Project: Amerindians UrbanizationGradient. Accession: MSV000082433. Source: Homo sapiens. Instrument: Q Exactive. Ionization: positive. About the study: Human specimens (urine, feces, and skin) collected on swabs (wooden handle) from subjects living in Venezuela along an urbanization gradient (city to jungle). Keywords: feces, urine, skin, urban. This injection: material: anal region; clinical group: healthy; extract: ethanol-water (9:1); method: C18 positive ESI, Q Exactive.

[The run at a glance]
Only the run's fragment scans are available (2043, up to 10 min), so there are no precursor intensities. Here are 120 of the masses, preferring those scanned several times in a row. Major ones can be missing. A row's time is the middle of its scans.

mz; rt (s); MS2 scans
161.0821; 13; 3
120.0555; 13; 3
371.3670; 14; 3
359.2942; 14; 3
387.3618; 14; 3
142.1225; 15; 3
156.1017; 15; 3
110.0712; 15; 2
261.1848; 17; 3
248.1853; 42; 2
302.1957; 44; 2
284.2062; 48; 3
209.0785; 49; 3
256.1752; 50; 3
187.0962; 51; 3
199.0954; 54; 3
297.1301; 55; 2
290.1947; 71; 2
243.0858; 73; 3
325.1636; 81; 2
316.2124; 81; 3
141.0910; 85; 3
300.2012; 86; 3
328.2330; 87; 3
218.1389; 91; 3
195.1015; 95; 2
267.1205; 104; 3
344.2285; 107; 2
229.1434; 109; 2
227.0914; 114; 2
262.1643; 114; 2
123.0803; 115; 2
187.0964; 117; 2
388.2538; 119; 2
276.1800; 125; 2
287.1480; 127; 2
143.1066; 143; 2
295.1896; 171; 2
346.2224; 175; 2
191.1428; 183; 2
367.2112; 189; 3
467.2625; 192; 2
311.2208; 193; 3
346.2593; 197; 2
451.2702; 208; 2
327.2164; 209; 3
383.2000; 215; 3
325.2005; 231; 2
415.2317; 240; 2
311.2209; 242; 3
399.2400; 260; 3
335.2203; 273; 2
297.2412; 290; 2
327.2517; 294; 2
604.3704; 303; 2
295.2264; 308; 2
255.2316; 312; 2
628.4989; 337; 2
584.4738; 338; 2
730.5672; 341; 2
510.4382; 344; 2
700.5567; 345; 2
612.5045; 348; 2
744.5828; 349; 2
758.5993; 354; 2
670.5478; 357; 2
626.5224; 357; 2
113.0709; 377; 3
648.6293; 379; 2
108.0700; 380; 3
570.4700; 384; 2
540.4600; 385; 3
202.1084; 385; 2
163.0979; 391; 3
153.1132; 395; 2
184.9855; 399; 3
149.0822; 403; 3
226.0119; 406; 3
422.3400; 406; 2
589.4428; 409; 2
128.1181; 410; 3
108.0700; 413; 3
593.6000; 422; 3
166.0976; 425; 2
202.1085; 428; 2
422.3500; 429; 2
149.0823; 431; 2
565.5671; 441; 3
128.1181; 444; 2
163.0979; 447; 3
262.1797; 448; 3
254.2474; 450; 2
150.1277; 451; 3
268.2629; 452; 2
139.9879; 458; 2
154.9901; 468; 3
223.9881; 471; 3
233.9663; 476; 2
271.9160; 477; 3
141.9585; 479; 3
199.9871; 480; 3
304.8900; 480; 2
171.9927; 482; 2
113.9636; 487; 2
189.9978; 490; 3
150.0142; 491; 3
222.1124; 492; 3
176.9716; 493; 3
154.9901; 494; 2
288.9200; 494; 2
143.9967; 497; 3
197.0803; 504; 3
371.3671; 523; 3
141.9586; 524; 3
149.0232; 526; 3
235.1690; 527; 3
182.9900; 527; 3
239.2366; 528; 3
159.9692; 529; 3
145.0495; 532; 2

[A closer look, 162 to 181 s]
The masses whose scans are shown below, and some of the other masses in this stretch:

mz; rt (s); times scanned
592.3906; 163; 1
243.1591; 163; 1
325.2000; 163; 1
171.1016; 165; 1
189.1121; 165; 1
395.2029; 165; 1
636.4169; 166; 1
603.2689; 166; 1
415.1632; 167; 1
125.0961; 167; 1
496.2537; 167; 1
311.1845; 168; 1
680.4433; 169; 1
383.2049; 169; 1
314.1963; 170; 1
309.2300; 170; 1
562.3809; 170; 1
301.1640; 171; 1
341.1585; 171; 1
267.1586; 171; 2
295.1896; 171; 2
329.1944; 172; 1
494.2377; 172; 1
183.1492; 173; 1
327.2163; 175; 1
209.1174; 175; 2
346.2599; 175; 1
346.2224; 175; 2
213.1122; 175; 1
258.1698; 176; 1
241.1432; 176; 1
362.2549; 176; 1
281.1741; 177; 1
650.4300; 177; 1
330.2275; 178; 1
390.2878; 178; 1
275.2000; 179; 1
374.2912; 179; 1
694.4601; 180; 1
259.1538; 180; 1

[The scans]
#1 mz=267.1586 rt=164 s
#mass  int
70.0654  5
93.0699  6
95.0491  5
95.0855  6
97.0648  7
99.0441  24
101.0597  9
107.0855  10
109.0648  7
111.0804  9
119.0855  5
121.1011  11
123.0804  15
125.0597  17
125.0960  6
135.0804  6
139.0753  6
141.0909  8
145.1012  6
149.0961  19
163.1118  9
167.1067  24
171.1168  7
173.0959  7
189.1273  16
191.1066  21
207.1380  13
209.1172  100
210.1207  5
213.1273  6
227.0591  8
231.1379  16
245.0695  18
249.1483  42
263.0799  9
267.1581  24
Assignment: Ion formula C15H23O4+; adduct and structure open.
Annotated peaks: 93.0699 C7H9+ (C8H14O4 lost); 95.0491 C6H7O+ (C9H16O3 lost); 95.0855 C7H11+ (C8H12O4 lost); 97.0648 C6H9O+ (C9H14O3 lost); 99.0441 C5H7O2+ (C10H16O2 lost); 101.0597 C5H9O2+ (C10H14O2 lost); 107.0855 C8H11+ (C7H12O4 lost); 109.0648 C7H9O+ (C8H14O3 lost); 111.0804 C7H11O+ (C8H12O3 lost); 119.0855 C9H11+ (C6H12O4 lost); 125.0597 C7H9O2+ (C8H14O2 lost); 135.0804 C9H11O+ (C6H12O3 lost); 139.0753 C8H11O2+ (C7H12O2 lost); 141.0909 C8H13O2+ (C7H10O2 lost); 145.1012 C11H13+ (C4H10O4 lost); 149.0961 C10H13O+ (C5H10O3 lost); 163.1118 C11H15O+ (C4H8O3 lost); 167.1067 C10H15O2+ (C5H8O2 lost); 171.1168 C13H15+; 173.0959 C12H13O+; 189.1273 C13H17O+ (C2H6O3 lost); 191.1066 C12H15O2+ (C3H8O2 lost); 207.1380 C13H19O2+ (C2H4O2 lost); 209.1172 C12H17O3+ (C3H6O lost); 213.1273 C15H17O+ (3 H2O lost); 231.1379 C15H19O2+ (2 H2O lost); 249.1483 C15H21O3+ (H2O lost); 267.1581 precursor

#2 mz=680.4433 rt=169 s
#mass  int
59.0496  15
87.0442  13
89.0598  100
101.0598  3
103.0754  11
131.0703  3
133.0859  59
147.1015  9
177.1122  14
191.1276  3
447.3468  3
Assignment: Likely formula C30H62O15 ([M+NH4]+, ion C30H66NO15+).
Annotated peaks: 59.0496 C3H7O+; 87.0442 C4H7O2+; 89.0598 C4H9O2+; 103.0754 C5H11O2+; 133.0859 C6H13O3+; 147.1015 C7H15O3+; 177.1122 C8H17O4+
Chance of each structure for C30H62O15 [M+NH4]+: CCOCCOCCOCCOCCOCCOCCOCCOCCOCCOCCOCCOCCOCCOCCO (0.43); OCCOCCOCCOCCOCCOCCOCCCCOCCOCCOCCOCCOCCOCCOCCO (0.17); other (0.40)

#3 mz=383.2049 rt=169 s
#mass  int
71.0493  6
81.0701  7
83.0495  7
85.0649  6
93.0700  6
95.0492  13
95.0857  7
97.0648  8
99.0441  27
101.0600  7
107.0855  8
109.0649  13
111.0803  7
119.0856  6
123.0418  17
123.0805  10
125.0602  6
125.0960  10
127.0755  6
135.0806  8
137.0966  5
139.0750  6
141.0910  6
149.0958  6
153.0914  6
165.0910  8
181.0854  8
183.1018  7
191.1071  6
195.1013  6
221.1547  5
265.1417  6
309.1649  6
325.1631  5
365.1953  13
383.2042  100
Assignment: Ion formula probably C20H31O7+. This scan alone may not settle the call.
Annotated peaks: 71.0493 C4H7O+; 81.0701 C6H9+; 83.0495 C5H7O+; 85.0649 C5H9O+; 93.0700 C7H9+; 95.0492 C6H7O+; 95.0857 C7H11+; 97.0648 C6H9O+; 99.0441 C5H7O2+; 101.0600 C5H9O2+; 107.0855 C8H11+; 109.0649 C7H9O+; 111.0803 C7H11O+; 119.0856 C9H11+; 125.0602 C7H9O2+; 127.0755 C7H11O2+; 135.0806 C9H11O+; 137.0966 C9H13O+; 139.0750 C8H11O2+; 141.0910 C8H13O2+; 149.0958 C10H13O+; 153.0914 C9H13O2+; 165.0910 C10H13O2+; 181.0854 C10H13O3+; 183.1018 C10H15O3+; 191.1071 C12H15O2+ (C8H16O5 lost); 195.1013 C11H15O3+ (C9H16O4 lost); 221.1547 C14H21O2+ (C6H10O5 lost); 325.1631 C17H25O6+ (C3H6O lost); 365.1953 C20H29O6+ (H2O lost); 383.2042 precursor

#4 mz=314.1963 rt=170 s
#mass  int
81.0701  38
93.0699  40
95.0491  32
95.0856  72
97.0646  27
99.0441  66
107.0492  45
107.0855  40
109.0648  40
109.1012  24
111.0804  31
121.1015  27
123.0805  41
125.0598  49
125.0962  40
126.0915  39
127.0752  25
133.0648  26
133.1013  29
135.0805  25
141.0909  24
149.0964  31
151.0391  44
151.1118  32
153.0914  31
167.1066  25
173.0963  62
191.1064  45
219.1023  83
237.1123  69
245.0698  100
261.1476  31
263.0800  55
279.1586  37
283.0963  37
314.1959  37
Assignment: Ion formula probably C16H28NO5+. This scan alone may not settle the call.
Annotated peaks: 81.0701 C6H9+; 93.0699 C7H9+; 95.0491 C6H7O+; 95.0856 C7H11+; 97.0646 C6H9O+; 99.0441 C5H7O2+; 107.0492 C7H7O+; 107.0855 C8H11+; 109.0648 C7H9O+; 109.1012 C8H13+; 111.0804 C7H11O+; 125.0598 C7H9O2+ (C9H19NO3 lost); 126.0915 C7H12NO+ (C9H16O4 lost); 127.0752 C7H11O2+ (C9H17NO3 lost); 133.0648 C9H9O+; 133.1013 C10H13+ (C6H15NO5 lost); 135.0805 C9H11O+ (C7H17NO4 lost); 141.0909 C8H13O2+ (C8H15NO3 lost); 149.0964 C10H13O+ (C6H15NO4 lost); 151.0391 C8H7O3+; 151.1118 C10H15O+ (C6H13NO4 lost); 153.0914 C9H13O2+ (C7H15NO3 lost); 167.1066 C10H15O2+ (C6H13NO3 lost); 219.1023 C13H15O3+; 237.1123 C13H17O4+; 261.1476 C16H21O3+ (2 H2O + NH3 lost); 279.1586 C16H23O4+ (H2O + NH3 lost); 314.1959 precursor

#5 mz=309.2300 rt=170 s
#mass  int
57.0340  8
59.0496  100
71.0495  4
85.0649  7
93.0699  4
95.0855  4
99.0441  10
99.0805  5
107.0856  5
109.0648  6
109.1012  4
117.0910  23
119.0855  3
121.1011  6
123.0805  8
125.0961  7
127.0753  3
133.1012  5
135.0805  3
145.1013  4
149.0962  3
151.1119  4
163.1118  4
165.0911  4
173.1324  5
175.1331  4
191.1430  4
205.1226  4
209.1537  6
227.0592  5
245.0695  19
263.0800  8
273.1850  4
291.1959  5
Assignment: Fragments with one fitting formula: 107.0856 C8H11+, 85.0649 C5H9O+, 59.0496 C3H7O+, 57.0340 C3H5O+. Formula: undetermined. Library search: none.

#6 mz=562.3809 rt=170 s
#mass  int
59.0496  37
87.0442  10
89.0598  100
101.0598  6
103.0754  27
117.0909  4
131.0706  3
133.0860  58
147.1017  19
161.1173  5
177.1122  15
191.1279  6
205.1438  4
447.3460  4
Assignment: Likely formula C25H52O12 ([M+NH4]+, ion C25H56NO12+).
Annotated peaks: 59.0496 C3H7O+; 87.0442 C4H7O2+; 89.0598 C4H9O2+; 101.0598 C5H9O2+; 103.0754 C5H11O2+; 117.0909 C6H13O2+; 133.0860 C6H13O3+; 147.1017 C7H15O3+; 161.1173 C8H17O3+; 177.1122 C8H17O4+; 191.1279 C9H19O4+
Chance of each structure for C25H52O12 [M+NH4]+: CC(C)OCCOCCOCCOCCOCCOCCOCCOCCOCCOCCOCCO (0.06); CCOCCOCCOCCOCCOCCOCCOCCOCCOCCOCCOCCOC (0.05); CC(COCCOCCOCCOCCOCCO)OCC(C)OCC(C)OCCOCCOCCO (in silico) (0.04); other (0.85)

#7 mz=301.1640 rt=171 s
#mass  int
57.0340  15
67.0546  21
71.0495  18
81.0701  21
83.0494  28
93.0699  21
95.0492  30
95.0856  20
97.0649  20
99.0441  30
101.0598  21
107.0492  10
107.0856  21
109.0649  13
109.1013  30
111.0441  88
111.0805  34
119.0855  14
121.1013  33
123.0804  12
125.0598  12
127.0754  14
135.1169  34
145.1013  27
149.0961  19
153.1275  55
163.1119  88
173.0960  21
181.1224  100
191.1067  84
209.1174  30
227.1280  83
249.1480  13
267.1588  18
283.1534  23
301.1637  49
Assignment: Ion formula probably C15H25O6+.
Annotated peaks: 57.0340 C3H5O+; 67.0546 C5H7+; 71.0495 C4H7O+; 81.0701 C6H9+; 83.0494 C5H7O+; 93.0699 C7H9+; 95.0492 C6H7O+; 95.0856 C7H11+; 97.0649 C6H9O+; 99.0441 C5H7O2+; 101.0598 C5H9O2+; 107.0492 C7H7O+ (C8H18O5 lost); 107.0856 C8H11+ (C7H14O6 lost); 109.0649 C7H9O+ (C8H16O5 lost); 109.1013 C8H13+ (C7H12O6 lost); 111.0441 C6H7O2+ (C9H18O4 lost); 111.0805 C7H11O+ (C8H14O5 lost); 119.0855 C9H11+ (C6H14O6 lost); 125.0598 C7H9O2+ (C8H16O4 lost); 127.0754 C7H11O2+ (C8H14O4 lost); 135.1169 C10H15+ (C5H10O6 lost); 145.1013 C11H13+; 149.0961 C10H13O+ (C5H12O5 lost); 153.1275 C10H17O+ (C5H8O5 lost); 163.1119 C11H15O+ (C4H10O5 lost); 173.0960 C12H13O+; 181.1224 C11H17O2+ (C4H8O4 lost); 191.1067 C12H15O2+; 209.1174 C12H17O3+ (C3H8O3 lost); 227.1280 C12H19O4+ (C3H6O2 lost); 283.1534 C15H23O5+ (H2O lost); 301.1637 precursor

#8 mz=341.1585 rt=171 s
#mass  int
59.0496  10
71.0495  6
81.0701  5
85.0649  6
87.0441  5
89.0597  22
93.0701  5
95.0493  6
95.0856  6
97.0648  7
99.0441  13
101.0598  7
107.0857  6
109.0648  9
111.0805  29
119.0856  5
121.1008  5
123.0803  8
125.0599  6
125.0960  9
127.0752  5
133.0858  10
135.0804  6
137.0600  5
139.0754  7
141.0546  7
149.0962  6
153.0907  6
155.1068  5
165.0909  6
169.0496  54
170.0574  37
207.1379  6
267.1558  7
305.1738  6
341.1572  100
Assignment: Ion formula probably C15H26NaO7+. This ion alone may not settle the call.
Annotated peaks: 59.0496 C3H7O+; 71.0495 C4H7O+; 81.0701 C6H9+; 85.0649 C5H9O+; 87.0441 C4H7O2+; 89.0597 C4H9O2+; 93.0701 C7H9+; 95.0493 C6H7O+; 95.0856 C7H11+; 97.0648 C6H9O+; 99.0441 C5H7O2+; 101.0598 C5H9O2+; 107.0857 C8H11+; 109.0648 C7H9O+; 111.0805 C7H11O+; 119.0856 C9H11+; 125.0599 C7H9O2+; 127.0752 C7H11O2+; 133.0858 C6H13O3+; 135.0804 C9H11O+; 137.0600 C8H9O2+; 139.0754 C8H11O2+; 141.0546 C7H9O3+; 149.0962 C10H13O+; 153.0907 C9H13O2+ (C6H13NaO5 lost); 155.1068 C9H15O2+ (C6H11NaO5 lost); 165.0909 C10H13O2+; 169.0496 C8H9O4+; 170.0574 C8H10O4+•; 207.1379 C13H19O2+; 267.1558 C13H24NaO4+ (C2H2O3 lost); 341.1572 precursor

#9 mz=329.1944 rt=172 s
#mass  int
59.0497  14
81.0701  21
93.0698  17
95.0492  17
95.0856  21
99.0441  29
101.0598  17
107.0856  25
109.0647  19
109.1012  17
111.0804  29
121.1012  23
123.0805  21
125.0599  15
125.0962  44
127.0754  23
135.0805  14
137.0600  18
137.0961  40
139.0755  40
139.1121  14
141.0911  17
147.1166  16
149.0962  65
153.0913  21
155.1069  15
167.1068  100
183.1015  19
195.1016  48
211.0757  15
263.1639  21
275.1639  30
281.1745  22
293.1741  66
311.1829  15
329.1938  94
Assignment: Likely formula C17H28O6 ([M+H]+, ion C17H29O6+).
Annotated peaks: 59.0497 C3H7O+; 81.0701 C6H9+; 93.0698 C7H9+; 95.0492 C6H7O+; 95.0856 C7H11+; 99.0441 C5H7O2+; 101.0598 C5H9O2+; 107.0856 C8H11+; 109.0647 C7H9O+; 109.1012 C8H13+; 111.0804 C7H11O+; 125.0599 C7H9O2+; 127.0754 C7H11O2+; 135.0805 C9H11O+ (C8H18O5 lost); 137.0600 C8H9O2+ (C9H20O4 lost); 137.0961 C9H13O+ (C8H16O5 lost); 139.0755 C8H11O2+ (C9H18O4 lost); 139.1121 C9H15O+ (C8H14O5 lost); 141.0911 C8H13O2+ (C9H16O4 lost); 147.1166 C11H15+ (C6H14O6 lost); 149.0962 C10H13O+ (C7H16O5 lost); 153.0913 C9H13O2+ (C8H16O4 lost); 155.1069 C9H15O2+ (C8H14O4 lost); 167.1068 C10H15O2+ (C7H14O4 lost); 183.1015 C10H15O3+ (C7H14O3 lost); 195.1016 C11H15O3+ (C6H14O3 lost); 263.1639 C16H23O3+; 275.1639 C17H23O3+ (3 H2O lost); 281.1745 C16H25O4+ (CH4O2 lost); 293.1741 C17H25O4+ (2 H2O lost); 329.1938 precursor

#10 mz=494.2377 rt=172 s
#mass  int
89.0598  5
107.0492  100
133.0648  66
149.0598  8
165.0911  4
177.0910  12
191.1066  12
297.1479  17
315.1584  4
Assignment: Level 2: 1,7-bis(4-hydroxyphenyl)-5-[(2R,3R,4S,5S,6R)-3,4,5-trihydroxy-6-(hydroxymethyl)oxan-2-yl]oxyheptan-3-one | C25H32O9 | [M+NH4]+ | O=C(CCc1ccc(O)cc1)CC(CCc1ccc(O)cc1)OC1OC(CO)C(O)C(O)C1O A positional isomer or stereoisomer could give the same spectrum.
Annotated peaks: 107.0492 C7H7O+; 133.0648 C9H9O+; 149.0598 C9H9O2+; 165.0911 C10H13O2+; 177.0910 C11H13O2+; 191.1066 C12H15O2+; 297.1479 C19H21O3+ (C6H15NO6 lost); 315.1584 C19H23O4+ (C6H13NO5 lost)

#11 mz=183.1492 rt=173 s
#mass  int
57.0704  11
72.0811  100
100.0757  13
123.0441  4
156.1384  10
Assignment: Likely formula C10H18N2O ([M+H]+, ion C10H19N2O+).
Annotated peaks: 57.0704 C4H9+ (C6H10N2O lost); 72.0811 C4H10N+ (C6H9NO lost); 100.0757 C5H10NO+ (C5H9N lost); 156.1384 C9H18NO+ (HCN lost)

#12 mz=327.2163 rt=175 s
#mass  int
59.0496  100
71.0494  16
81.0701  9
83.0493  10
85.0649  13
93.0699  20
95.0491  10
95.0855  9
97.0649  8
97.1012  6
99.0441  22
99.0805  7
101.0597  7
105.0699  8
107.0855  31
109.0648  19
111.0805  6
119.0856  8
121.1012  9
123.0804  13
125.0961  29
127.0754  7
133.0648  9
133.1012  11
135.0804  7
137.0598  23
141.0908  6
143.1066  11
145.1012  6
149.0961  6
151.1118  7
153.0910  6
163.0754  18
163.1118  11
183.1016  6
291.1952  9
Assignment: Ion formula C18H31O5+; adduct and structure open.
Annotated peaks: 59.0496 C3H7O+; 71.0494 C4H7O+; 81.0701 C6H9+; 83.0493 C5H7O+; 85.0649 C5H9O+; 93.0699 C7H9+; 95.0491 C6H7O+; 95.0855 C7H11+; 97.0649 C6H9O+; 97.1012 C7H13+; 99.0441 C5H7O2+; 99.0805 C6H11O+; 101.0597 C5H9O2+; 105.0699 C8H9+; 107.0855 C8H11+; 109.0648 C7H9O+; 111.0805 C7H11O+; 119.0856 C9H11+; 127.0754 C7H11O2+; 133.0648 C9H9O+; 133.1012 C10H13+ (C8H18O5 lost); 135.0804 C9H11O+ (C9H20O4 lost); 137.0598 C8H9O2+ (C10H22O3 lost); 141.0908 C8H13O2+ (C10H18O3 lost); 143.1066 C8H15O2+ (C10H16O3 lost); 145.1012 C11H13+; 149.0961 C10H13O+ (C8H18O4 lost); 151.1118 C10H15O+ (C8H16O4 lost); 153.0910 C9H13O2+ (C9H18O3 lost); 163.0754 C10H11O2+; 163.1118 C11H15O+ (C7H16O4 lost); 183.1016 C10H15O3+ (C8H16O2 lost); 291.1952 C18H27O3+ (2 H2O lost)

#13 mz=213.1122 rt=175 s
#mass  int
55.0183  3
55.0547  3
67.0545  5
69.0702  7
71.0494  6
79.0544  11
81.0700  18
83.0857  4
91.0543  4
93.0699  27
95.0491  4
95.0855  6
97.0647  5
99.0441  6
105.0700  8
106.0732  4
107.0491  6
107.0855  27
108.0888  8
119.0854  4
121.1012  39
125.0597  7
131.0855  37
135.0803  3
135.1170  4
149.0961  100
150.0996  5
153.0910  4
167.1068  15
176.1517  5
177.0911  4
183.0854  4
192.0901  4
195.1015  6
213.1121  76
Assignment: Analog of FA 12:2;O2; mass difference -16.0313, -CH4. (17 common, 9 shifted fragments) Ion C11H17O4+, neutral C11H16O4. The scaffold is a hypothesis.
Annotated peaks: 55.0183 C3H3O+ (C8H14O3 lost); 55.0547 C4H7+ (C7H10O4 lost); 67.0545 C5H7+ (C6H10O4 lost); 69.0702 C5H9+ (C6H8O4 lost); 71.0494 C4H7O+ (C7H10O3 lost); 79.0544 C6H7+ (C5H10O4 lost); 81.0700 C6H9+ (C5H8O4 lost); 83.0857 C6H11+ (C5H6O4 lost); 91.0543 C7H7+ (C4H10O4 lost); 93.0699 C7H9+ (C4H8O4 lost); 95.0491 C6H7O+ (C5H10O3 lost); 95.0855 C7H11+ (C4H6O4 lost); 97.0647 C6H9O+ (C5H8O3 lost); 105.0700 C8H9+ (C3H8O4 lost); 107.0491 C7H7O+ (C4H10O3 lost); 107.0855 C8H11+ (C3H6O4 lost); 119.0854 C9H11+ (C2H6O4 lost); 125.0597 C7H9O2+ (C4H8O2 lost); 131.0855 C10H11+; 149.0961 C10H13O+ (CH2O2 + H2O lost); 167.1068 C10H15O2+ (CH2O2 lost); 177.0911 C11H13O2+ (2 H2O lost); 213.1121 precursor

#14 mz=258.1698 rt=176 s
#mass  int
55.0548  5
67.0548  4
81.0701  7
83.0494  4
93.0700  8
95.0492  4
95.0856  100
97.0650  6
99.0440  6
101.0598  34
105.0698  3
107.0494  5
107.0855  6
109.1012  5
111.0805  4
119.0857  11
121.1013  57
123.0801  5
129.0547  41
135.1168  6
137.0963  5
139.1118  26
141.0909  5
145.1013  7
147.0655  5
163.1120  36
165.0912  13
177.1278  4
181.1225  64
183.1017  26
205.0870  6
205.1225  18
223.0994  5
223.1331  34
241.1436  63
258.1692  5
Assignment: Ion formula C13H24NO4+; adduct and structure open.
Annotated peaks: 55.0548 C4H7+; 81.0701 C6H9+ (C7H15NO4 lost); 83.0494 C5H7O+ (C8H17NO3 lost); 93.0700 C7H9+ (C6H15NO4 lost); 95.0856 C7H11+ (C6H13NO4 lost); 97.0650 C6H9O+ (C7H15NO3 lost); 99.0440 C5H7O2+ (C8H17NO2 lost); 101.0598 C5H9O2+ (C8H15NO2 lost); 107.0494 C7H7O+; 107.0855 C8H11+ (C5H13NO4 lost); 109.1012 C8H13+ (C5H11NO4 lost); 119.0857 C9H11+; 129.0547 C6H9O3+ (C7H15NO lost); 135.1168 C10H15+ (C3H9NO4 lost); 137.0963 C9H13O+ (C4H11NO3 lost); 139.1118 C9H15O+ (C4H9NO3 lost); 141.0909 C8H13O2+ (C5H11NO2 lost); 145.1013 C11H13+; 147.0655 C6H11O4+ (C7H13N lost); 163.1120 C11H15O+; 165.0912 C10H13O2+; 181.1225 C11H17O2+ (C2H7NO2 lost); 183.1017 C10H15O3+ (C3H9NO lost); 205.1225 C13H17O2+ (2 H2O + NH3 lost); 223.1331 C13H19O3+ (H2O + NH3 lost); 241.1436 C13H21O4+ (NH3 lost); 258.1692 precursor

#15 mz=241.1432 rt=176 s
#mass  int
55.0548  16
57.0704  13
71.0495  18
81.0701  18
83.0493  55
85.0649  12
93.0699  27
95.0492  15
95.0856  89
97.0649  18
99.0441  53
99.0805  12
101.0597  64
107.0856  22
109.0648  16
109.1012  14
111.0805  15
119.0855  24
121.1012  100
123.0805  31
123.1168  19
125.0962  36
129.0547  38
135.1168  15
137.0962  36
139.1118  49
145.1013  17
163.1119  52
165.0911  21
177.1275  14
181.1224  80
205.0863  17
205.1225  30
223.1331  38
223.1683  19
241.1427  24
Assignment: Ion formula C13H21O4+; adduct and structure open.
Annotated peaks: 55.0548 C4H7+ (C9H14O4 lost); 57.0704 C4H9+ (C9H12O4 lost); 71.0495 C4H7O+ (C9H14O3 lost); 81.0701 C6H9+ (C7H12O4 lost); 83.0493 C5H7O+ (C8H14O3 lost); 85.0649 C5H9O+ (C8H12O3 lost); 93.0699 C7H9+ (C6H12O4 lost); 95.0492 C6H7O+ (C7H14O3 lost); 95.0856 C7H11+ (C6H10O4 lost); 97.0649 C6H9O+ (C7H12O3 lost); 99.0441 C5H7O2+ (C8H14O2 lost); 99.0805 C6H11O+ (C7H10O3 lost); 101.0597 C5H9O2+ (C8H12O2 lost); 107.0856 C8H11+ (C5H10O4 lost); 109.0648 C7H9O+ (C6H12O3 lost); 109.1012 C8H13+ (C5H8O4 lost); 111.0805 C7H11O+ (C6H10O3 lost); 119.0855 C9H11+ (C4H10O4 lost); 123.1168 C9H15+ (C4H6O4 lost); 129.0547 C6H9O3+ (C7H12O lost); 135.1168 C10H15+ (C3H6O4 lost); 137.0962 C9H13O+ (C4H8O3 lost); 139.1118 C9H15O+ (C4H6O3 lost); 145.1013 C11H13+; 163.1119 C11H15O+ (C2H6O3 lost); 165.0911 C10H13O2+ (C3H8O2 lost); 177.1275 C12H17O+ (CH2O2 + H2O lost); 181.1224 C11H17O2+ (C2H4O2 lost); 205.1225 C13H17O2+ (2 H2O lost); 223.1331 C13H19O3+ (H2O lost); 241.1427 precursor

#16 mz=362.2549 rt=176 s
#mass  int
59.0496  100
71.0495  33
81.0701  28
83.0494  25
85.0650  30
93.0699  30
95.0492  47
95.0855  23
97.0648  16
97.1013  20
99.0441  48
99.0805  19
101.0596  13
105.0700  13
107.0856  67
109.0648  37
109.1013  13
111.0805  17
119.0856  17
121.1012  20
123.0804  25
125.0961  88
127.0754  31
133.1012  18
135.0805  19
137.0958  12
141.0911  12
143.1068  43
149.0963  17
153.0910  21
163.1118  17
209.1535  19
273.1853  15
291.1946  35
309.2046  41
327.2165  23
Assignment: Likely formula C18H32O6 ([M+NH4]+, ion C18H36NO6+).
Annotated peaks: 59.0496 C3H7O+; 71.0495 C4H7O+; 81.0701 C6H9+; 83.0494 C5H7O+; 85.0650 C5H9O+; 93.0699 C7H9+; 95.0492 C6H7O+; 95.0855 C7H11+; 97.0648 C6H9O+; 97.1013 C7H13+; 99.0441 C5H7O2+; 99.0805 C6H11O+; 101.0596 C5H9O2+; 105.0700 C8H9+; 107.0856 C8H11+; 109.0648 C7H9O+; 109.1013 C8H13+; 111.0805 C7H11O+; 119.0856 C9H11+; 127.0754 C7H11O2+; 133.1012 C10H13+; 135.0805 C9H11O+; 137.0958 C9H13O+; 141.0911 C8H13O2+; 143.1068 C8H15O2+; 149.0963 C10H13O+; 153.0910 C9H13O2+; 163.1118 C11H15O+; 273.1853 C18H25O2+; 291.1946 C18H27O3+; 309.2046 C18H29O4+ (2 H2O + NH3 lost); 327.2165 C18H31O5+ (H2O + NH3 lost)
Chance of each structure for C18H32O6 [M+NH4]+: delta14-10-PhytoF, CCC(O)C=CC1OC(C(O)CCCCCCCC(=O)O)CC1O (0.06); delta14-9-PhytoF, CCC(O)C=CC(O)C1CC(O)C(CCCCCCCC(=O)O)O1 (0.05); FA 18:2+4O, CCC(O)C1CC(O)C(C=CC(O)CCCCCCCC(=O)O)O1 (0.04); other (0.85)

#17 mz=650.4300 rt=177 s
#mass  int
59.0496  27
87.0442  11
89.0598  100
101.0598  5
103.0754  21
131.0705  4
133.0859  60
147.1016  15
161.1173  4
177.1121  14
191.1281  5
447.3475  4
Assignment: Likely formula C29H60O14 ([M+NH4]+, ion C29H64NO14+).
Annotated peaks: 59.0496 C3H7O+; 87.0442 C4H7O2+; 89.0598 C4H9O2+; 101.0598 C5H9O2+; 103.0754 C5H11O2+; 131.0705 C6H11O3+; 133.0859 C6H13O3+; 147.1016 C7H15O3+; 161.1173 C8H17O3+; 177.1121 C8H17O4+; 191.1281 C9H19O4+

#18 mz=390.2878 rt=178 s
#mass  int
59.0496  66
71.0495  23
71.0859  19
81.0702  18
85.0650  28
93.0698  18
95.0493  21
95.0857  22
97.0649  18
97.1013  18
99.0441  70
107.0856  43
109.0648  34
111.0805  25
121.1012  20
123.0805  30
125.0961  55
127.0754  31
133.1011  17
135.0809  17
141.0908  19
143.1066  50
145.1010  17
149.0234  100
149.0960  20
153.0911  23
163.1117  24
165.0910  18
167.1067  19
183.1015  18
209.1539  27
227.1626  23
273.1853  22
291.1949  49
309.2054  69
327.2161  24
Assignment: Fragments with one fitting formula: 145.1010 C11H13+, 135.0809 C9H11O+, 133.1011 C10H13+, 107.0856 C8H11+, 97.1013 C7H13+, 97.0649 C6H9O+, 95.0857 C7H11+, 95.0493 C6H7O+, 93.0698 C7H9+, 85.0650 C5H9O+, 81.0702 C6H9+, 71.0859 C5H11+, 71.0495 C4H7O+, 59.0496 C3H7O+. Formula: undetermined. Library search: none.

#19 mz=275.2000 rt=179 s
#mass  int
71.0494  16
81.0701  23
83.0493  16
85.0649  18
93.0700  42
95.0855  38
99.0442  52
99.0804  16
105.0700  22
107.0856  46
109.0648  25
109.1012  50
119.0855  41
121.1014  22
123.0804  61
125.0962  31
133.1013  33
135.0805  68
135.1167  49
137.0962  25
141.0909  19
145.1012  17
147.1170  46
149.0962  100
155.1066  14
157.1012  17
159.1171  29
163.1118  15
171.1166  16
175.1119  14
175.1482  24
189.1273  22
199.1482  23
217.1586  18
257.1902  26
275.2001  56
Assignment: Ion formula C18H27O2+; adduct and structure open.
Annotated peaks: 71.0494 C4H7O+; 81.0701 C6H9+ (C12H18O2 lost); 83.0493 C5H7O+ (C13H20O lost); 85.0649 C5H9O+ (C13H18O lost); 93.0700 C7H9+ (C11H18O2 lost); 95.0855 C7H11+ (C11H16O2 lost); 99.0442 C5H7O2+ (C13H20 lost); 99.0804 C6H11O+ (C12H16O lost); 105.0700 C8H9+ (C10H18O2 lost); 107.0856 C8H11+ (C10H16O2 lost); 109.0648 C7H9O+ (C11H18O lost); 109.1012 C8H13+ (C10H14O2 lost); 119.0855 C9H11+ (C9H16O2 lost); 133.1013 C10H13+ (C8H14O2 lost); 135.0805 C9H11O+ (C9H16O lost); 135.1167 C10H15+ (C8H12O2 lost); 137.0962 C9H13O+ (C9H14O lost); 141.0909 C8H13O2+ (C10H14 lost); 145.1012 C11H13+ (C7H14O2 lost); 147.1170 C11H15+ (C7H12O2 lost); 149.0962 C10H13O+ (C8H14O lost); 155.1066 C9H15O2+ (C9H12 lost); 157.1012 C12H13+ (C6H14O2 lost); 159.1171 C12H15+ (C6H12O2 lost); 163.1118 C11H15O+ (C7H12O lost); 171.1166 C13H15+ (C5H12O2 lost); 175.1119 C12H15O+ (C6H12O lost); 175.1482 C13H19+ (C5H8O2 lost); 189.1273 C13H17O+ (C5H10O lost); 199.1482 C15H19+ (C3H8O2 lost); 217.1586 C15H21O+ (C3H6O lost); 257.1902 C18H25O+ (H2O lost); 275.2001 precursor

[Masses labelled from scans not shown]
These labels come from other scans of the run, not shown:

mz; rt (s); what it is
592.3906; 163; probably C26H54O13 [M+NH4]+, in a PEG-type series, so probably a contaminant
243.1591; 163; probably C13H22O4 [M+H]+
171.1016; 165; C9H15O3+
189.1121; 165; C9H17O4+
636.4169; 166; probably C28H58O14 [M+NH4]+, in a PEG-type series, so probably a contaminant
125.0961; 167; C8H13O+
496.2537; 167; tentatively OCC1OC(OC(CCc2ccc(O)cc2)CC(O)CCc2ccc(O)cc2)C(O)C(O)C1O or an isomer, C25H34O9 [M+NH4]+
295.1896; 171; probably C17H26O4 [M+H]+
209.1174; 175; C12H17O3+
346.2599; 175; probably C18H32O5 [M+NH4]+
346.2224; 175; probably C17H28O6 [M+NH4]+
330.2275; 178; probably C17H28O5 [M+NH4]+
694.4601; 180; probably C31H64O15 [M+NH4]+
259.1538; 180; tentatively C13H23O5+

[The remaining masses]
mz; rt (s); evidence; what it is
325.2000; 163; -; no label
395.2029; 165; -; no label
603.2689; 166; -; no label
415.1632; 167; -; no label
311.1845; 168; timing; probably [M+H-H2O]+ of the molecule that gives 329.1944 (C17H28O6)
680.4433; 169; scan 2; probably C30H62O15 [M+NH4]+, in a PEG-type series, so probably a contaminant
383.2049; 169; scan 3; tentatively C20H31O7+
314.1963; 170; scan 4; tentatively C16H28NO5+
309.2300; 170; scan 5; no label
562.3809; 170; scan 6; probably C25H52O12 [M+NH4]+
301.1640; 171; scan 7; tentatively C15H25O6+
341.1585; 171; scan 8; tentatively C15H26NaO7+
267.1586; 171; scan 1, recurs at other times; C15H23O4+ (perhaps background, or a peak's tail)
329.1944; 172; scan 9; probably C17H28O6 [M+H]+
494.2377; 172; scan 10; putatively 1,7-bis(4-hydroxyphenyl)-5-[(2R,3R,4S,5S,6R)-3,4,5-trihydroxy-6-(hydroxymethyl)oxan-2-yl]oxyheptan-3-one or an isomer, C25H32O9 [M+NH4]+
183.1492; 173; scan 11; probably C10H18N2O [M+H]+
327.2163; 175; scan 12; C18H31O5+
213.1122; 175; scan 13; C11H17O4+
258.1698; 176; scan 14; C13H24NO4+
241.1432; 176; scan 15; C13H21O4+
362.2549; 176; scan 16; probably C18H32O6 [M+NH4]+
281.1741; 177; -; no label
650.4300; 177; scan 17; probably C29H60O14 [M+NH4]+
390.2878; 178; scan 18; no label
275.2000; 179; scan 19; C18H27O2+
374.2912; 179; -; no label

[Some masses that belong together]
- At 172 s, 2 masses probably come from one molecule, C17H28O6: 329.1944 [M+H]+ and 311.1845 [M+H-H2O]+.